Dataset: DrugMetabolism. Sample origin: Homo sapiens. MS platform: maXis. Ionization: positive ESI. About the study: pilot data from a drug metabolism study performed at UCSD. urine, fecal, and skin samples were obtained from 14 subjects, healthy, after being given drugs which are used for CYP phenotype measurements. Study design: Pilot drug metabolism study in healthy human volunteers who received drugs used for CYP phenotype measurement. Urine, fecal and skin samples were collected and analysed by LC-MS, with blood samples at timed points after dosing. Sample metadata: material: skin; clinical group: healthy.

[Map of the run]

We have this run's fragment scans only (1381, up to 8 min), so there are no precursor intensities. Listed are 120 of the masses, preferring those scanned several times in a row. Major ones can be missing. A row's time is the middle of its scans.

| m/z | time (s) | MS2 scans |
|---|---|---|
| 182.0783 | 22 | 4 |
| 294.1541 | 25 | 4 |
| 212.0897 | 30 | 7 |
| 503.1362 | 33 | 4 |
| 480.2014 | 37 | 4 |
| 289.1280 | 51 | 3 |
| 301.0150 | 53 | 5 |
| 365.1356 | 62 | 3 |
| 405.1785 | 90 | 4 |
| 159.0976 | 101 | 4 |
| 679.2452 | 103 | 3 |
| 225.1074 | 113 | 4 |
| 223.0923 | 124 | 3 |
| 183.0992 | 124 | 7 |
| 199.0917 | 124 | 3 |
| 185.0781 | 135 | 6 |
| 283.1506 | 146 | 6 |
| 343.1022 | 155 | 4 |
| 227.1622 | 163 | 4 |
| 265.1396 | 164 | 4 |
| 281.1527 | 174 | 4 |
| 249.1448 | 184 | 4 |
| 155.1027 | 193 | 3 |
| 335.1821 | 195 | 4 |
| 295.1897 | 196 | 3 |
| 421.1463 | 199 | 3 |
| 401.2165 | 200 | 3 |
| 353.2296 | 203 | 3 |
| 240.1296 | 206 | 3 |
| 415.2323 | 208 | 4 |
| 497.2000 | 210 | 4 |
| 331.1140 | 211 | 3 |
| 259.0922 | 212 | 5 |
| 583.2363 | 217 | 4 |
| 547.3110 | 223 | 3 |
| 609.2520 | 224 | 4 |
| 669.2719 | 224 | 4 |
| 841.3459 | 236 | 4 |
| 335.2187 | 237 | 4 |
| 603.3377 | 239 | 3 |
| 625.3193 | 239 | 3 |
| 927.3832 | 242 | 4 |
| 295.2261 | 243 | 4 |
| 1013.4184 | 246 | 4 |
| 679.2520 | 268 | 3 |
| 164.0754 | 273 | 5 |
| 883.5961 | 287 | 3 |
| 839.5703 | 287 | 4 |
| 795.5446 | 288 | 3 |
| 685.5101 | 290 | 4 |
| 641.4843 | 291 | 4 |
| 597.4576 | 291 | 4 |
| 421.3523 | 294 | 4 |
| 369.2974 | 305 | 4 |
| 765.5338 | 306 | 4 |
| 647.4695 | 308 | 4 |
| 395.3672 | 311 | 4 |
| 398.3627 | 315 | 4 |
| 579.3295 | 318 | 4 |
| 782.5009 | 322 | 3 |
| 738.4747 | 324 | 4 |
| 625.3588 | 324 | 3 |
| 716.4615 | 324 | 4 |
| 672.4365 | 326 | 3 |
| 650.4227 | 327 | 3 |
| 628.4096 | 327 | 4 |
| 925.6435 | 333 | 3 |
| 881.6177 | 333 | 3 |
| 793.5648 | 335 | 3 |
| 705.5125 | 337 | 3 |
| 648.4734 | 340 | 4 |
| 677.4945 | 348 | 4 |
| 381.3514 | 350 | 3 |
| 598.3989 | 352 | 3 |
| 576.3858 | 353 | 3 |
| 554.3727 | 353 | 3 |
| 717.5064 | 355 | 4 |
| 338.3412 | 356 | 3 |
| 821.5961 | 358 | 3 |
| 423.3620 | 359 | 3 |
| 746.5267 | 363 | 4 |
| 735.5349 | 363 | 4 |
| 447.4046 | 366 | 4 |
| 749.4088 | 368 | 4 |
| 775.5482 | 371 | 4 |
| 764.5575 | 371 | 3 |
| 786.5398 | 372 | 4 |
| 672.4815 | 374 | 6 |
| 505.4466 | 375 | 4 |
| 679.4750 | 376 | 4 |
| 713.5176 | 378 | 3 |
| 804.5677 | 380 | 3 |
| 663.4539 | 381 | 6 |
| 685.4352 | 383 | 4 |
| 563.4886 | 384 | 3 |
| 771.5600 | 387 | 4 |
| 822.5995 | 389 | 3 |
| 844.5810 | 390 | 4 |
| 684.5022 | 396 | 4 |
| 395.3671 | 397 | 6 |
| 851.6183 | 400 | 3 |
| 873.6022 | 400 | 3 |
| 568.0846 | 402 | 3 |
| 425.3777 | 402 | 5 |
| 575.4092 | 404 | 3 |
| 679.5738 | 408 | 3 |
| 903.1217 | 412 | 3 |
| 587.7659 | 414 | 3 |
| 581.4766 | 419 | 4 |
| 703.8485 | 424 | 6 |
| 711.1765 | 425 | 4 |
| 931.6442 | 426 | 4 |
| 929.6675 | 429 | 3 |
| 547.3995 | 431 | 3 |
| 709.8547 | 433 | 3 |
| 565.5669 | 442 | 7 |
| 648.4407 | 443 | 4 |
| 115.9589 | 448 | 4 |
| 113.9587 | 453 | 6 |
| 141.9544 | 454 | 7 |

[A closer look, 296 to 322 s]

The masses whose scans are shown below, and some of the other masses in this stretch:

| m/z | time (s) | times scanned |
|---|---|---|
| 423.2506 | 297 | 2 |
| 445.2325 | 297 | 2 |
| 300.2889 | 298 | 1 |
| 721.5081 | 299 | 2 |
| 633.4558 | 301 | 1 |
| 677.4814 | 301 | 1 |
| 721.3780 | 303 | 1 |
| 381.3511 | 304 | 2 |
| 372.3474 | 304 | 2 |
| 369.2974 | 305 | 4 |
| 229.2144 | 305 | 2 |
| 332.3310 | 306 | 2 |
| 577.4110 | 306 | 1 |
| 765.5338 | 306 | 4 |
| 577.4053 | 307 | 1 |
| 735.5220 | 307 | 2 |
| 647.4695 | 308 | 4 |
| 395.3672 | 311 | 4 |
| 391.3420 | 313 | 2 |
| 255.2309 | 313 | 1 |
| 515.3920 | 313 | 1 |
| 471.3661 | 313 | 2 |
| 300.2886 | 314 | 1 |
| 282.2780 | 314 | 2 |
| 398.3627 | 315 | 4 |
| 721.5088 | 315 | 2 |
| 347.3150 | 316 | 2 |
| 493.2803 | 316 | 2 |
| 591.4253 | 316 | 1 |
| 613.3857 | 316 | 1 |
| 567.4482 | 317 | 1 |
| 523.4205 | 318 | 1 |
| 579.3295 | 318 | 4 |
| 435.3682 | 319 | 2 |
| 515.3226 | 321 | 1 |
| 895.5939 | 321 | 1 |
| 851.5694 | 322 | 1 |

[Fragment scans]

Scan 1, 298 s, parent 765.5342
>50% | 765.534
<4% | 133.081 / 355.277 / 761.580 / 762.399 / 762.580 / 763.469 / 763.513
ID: Best ion formula, uncertain: C42H79NaO8P+. Another ion of the same compound would help confirm this.

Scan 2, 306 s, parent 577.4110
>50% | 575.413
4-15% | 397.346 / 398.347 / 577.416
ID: Best ion formula, uncertain: C34H57O7+. This scan alone may not settle the call. Some main peaks are unassigned, so the spectrum may be mixed.

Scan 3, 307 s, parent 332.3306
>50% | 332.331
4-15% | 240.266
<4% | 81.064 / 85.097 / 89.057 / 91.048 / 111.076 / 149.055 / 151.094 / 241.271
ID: Benzyl-dimethyl-tetradecylammonium, CCCCCCCCCCCCCC[N+](C)(C)Cc1ccccc1 or a close isomer (C23H42N, [M]+). Confidence 0.94. Class: Benzene and substituted derivatives.
Peak formulas, by exact mass: 240.266 = C16H34N+; 332.331 = C23H42N+ (precursor)

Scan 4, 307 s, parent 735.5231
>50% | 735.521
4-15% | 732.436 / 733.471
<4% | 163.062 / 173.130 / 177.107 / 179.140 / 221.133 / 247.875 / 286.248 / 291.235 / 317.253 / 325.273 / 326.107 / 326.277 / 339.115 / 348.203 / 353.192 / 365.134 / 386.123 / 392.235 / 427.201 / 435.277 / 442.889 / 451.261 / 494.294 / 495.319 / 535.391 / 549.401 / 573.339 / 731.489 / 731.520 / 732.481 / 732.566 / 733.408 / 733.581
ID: Best ion formula, uncertain: C37H76NaO12+. Another ion of the same compound would help confirm this.

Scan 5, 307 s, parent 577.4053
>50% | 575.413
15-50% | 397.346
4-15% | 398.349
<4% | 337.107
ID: Best ion formula, uncertain: C34H57O7+. This scan alone may not settle the call. Some main peaks are unassigned, so the spectrum may be mixed.

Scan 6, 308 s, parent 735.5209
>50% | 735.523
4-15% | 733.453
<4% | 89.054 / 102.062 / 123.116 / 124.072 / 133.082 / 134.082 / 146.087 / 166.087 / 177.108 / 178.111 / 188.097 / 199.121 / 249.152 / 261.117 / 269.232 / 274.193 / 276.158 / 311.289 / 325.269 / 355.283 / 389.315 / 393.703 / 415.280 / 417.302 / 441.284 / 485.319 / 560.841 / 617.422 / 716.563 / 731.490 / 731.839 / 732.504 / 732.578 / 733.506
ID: Best ion formula, uncertain: C37H76NaO12+. Another ion of the same compound would help confirm this.

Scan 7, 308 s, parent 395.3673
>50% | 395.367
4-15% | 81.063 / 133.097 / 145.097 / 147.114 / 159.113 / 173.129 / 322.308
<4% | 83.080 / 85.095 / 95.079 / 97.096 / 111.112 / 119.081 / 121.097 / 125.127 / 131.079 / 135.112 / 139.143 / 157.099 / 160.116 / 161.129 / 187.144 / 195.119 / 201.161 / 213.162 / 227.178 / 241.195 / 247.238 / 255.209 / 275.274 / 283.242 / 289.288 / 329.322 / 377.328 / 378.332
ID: Best ion formula, uncertain: C29H47+. This scan alone may not settle the call.

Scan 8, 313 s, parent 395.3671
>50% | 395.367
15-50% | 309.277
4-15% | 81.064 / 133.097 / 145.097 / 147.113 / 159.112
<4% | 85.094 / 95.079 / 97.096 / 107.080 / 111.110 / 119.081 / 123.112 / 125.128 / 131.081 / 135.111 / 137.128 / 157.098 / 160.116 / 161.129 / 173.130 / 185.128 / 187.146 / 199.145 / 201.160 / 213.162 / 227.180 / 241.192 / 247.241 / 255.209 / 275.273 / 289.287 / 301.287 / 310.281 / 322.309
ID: Best ion formula, uncertain: C29H47+. This scan alone may not settle the call.

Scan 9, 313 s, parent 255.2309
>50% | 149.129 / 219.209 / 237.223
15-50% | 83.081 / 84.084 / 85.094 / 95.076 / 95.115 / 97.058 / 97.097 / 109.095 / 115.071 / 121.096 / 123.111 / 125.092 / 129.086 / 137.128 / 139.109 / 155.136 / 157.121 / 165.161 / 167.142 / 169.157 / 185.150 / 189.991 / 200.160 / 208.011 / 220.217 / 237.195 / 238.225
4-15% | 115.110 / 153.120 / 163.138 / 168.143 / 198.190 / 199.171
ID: Ion formula C16H31O2+; adduct and structure open. Some main peaks are unassigned, so the spectrum may be mixed.

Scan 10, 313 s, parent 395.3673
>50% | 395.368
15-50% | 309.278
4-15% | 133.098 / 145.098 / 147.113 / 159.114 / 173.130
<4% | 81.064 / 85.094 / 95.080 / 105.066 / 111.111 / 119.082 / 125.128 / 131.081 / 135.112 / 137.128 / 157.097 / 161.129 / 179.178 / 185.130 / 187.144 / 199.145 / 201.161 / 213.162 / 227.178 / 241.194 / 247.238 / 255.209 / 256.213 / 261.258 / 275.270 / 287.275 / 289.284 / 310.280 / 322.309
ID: Best ion formula, uncertain: C29H47+. This scan alone may not settle the call.

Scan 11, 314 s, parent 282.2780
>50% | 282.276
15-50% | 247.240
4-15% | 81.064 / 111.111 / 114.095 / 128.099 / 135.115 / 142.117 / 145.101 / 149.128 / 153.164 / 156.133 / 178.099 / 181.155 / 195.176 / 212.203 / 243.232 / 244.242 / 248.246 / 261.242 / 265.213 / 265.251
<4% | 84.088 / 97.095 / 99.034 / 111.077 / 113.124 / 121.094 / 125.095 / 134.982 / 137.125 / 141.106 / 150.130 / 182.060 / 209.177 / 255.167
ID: Best ion formula, uncertain: C18H36NO+.

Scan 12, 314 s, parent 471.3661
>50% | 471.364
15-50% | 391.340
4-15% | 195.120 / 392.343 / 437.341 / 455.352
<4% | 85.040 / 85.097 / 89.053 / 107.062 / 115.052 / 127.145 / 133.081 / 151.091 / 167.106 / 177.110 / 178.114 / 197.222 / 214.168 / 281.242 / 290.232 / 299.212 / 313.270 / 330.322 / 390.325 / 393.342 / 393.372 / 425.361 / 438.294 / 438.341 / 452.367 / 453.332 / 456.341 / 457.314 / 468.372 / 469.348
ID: Best ion formula, uncertain: C27H51O6+. Confidence 0.69.
Peak formulas, by exact mass: 167.106 = C10H15O2+; 195.120 = C8H19O5+; 313.270 = C19H37O3+; 391.340 = C22H47O5+; 393.372 = C26H49O2+; 471.364 = C27H51O6+ (precursor)

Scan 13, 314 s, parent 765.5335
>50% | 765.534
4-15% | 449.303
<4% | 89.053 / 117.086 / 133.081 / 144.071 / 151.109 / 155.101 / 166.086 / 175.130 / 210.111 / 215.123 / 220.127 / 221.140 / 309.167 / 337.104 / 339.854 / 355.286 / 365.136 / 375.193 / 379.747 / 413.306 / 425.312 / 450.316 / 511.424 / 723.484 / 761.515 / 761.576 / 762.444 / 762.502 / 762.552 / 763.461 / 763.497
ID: Best ion formula, uncertain: C38H78NaO13+. Another ion of the same compound would help confirm this.

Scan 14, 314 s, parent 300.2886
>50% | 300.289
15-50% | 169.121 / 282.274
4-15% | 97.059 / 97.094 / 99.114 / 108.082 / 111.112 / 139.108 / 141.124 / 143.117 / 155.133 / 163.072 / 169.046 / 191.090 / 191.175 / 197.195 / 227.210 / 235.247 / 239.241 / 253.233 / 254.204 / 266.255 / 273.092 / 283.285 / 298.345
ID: Best ion formula, uncertain: C18H38NO2+.

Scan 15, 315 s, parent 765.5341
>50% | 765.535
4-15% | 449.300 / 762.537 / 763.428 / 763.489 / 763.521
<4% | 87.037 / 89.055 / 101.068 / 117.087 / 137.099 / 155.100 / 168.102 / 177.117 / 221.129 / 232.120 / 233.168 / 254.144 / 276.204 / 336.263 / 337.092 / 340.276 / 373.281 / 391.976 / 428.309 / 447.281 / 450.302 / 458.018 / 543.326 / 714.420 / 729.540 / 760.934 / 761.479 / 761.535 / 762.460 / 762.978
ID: Best ion formula, uncertain: C38H78NaO13+. Another ion of the same compound would help confirm this.

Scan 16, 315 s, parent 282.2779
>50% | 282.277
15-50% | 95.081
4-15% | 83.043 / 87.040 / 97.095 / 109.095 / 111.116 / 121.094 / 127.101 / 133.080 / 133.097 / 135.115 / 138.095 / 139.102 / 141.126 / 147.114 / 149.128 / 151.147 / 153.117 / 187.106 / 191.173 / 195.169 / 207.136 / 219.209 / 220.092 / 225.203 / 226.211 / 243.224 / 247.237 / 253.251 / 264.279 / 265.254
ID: Best ion formula, uncertain: C18H36NO+.

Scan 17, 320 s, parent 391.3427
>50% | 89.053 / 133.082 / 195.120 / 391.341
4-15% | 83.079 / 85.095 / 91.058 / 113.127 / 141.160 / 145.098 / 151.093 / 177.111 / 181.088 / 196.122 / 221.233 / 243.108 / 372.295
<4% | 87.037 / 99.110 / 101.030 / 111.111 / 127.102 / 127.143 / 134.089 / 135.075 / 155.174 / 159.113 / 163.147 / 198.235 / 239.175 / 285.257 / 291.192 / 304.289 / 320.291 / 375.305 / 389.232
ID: C22H47O5+; most likely C22H46O5 as [M+H]+. No structure assigned.

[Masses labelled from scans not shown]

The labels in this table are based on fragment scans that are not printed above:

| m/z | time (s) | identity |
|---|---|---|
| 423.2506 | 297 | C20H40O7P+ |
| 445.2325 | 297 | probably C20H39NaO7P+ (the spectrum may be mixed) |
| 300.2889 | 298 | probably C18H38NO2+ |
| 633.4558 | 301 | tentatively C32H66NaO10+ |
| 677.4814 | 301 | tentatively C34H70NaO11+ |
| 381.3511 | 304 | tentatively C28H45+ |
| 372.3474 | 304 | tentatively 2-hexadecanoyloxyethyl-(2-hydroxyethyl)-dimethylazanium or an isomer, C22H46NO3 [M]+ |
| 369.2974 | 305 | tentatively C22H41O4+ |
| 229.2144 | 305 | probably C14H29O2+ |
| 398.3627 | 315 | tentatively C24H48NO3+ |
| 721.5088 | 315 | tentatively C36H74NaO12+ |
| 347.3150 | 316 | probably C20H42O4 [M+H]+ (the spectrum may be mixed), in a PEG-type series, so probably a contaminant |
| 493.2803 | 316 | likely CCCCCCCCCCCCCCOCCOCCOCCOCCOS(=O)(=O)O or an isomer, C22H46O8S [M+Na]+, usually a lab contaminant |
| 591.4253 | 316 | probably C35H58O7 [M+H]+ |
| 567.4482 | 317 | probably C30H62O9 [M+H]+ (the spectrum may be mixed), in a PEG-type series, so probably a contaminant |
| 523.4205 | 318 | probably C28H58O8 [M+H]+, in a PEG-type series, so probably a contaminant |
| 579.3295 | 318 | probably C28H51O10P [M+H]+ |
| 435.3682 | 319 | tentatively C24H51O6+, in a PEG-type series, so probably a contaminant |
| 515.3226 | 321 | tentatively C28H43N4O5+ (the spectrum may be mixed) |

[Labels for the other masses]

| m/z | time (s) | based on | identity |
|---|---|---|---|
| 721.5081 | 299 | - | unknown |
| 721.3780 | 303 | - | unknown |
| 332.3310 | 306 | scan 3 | Benzyl-dimethyl-tetradecylammonium or an isomer, C23H42N [M]+, usually a lab contaminant |
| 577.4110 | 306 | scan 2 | tentatively C34H57O7+ (the spectrum may be mixed) |
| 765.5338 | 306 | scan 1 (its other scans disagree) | tentatively C42H79NaO8P+ |
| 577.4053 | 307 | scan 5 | tentatively C34H57O7+ (the spectrum may be mixed) |
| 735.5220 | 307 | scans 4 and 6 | tentatively C37H76NaO12+ |
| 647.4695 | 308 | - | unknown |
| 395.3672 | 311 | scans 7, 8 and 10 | tentatively C29H47+ |
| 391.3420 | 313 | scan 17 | probably C22H46O5 [M+H]+, in a PEG-type series, so probably a contaminant |
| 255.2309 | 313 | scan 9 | probably C16H31O2+ (the spectrum may be mixed) |
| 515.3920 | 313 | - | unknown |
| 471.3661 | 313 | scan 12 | tentatively C27H51O6+ |
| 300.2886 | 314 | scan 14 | tentatively C18H38NO2+ |
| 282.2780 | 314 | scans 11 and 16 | tentatively C18H36NO+ |
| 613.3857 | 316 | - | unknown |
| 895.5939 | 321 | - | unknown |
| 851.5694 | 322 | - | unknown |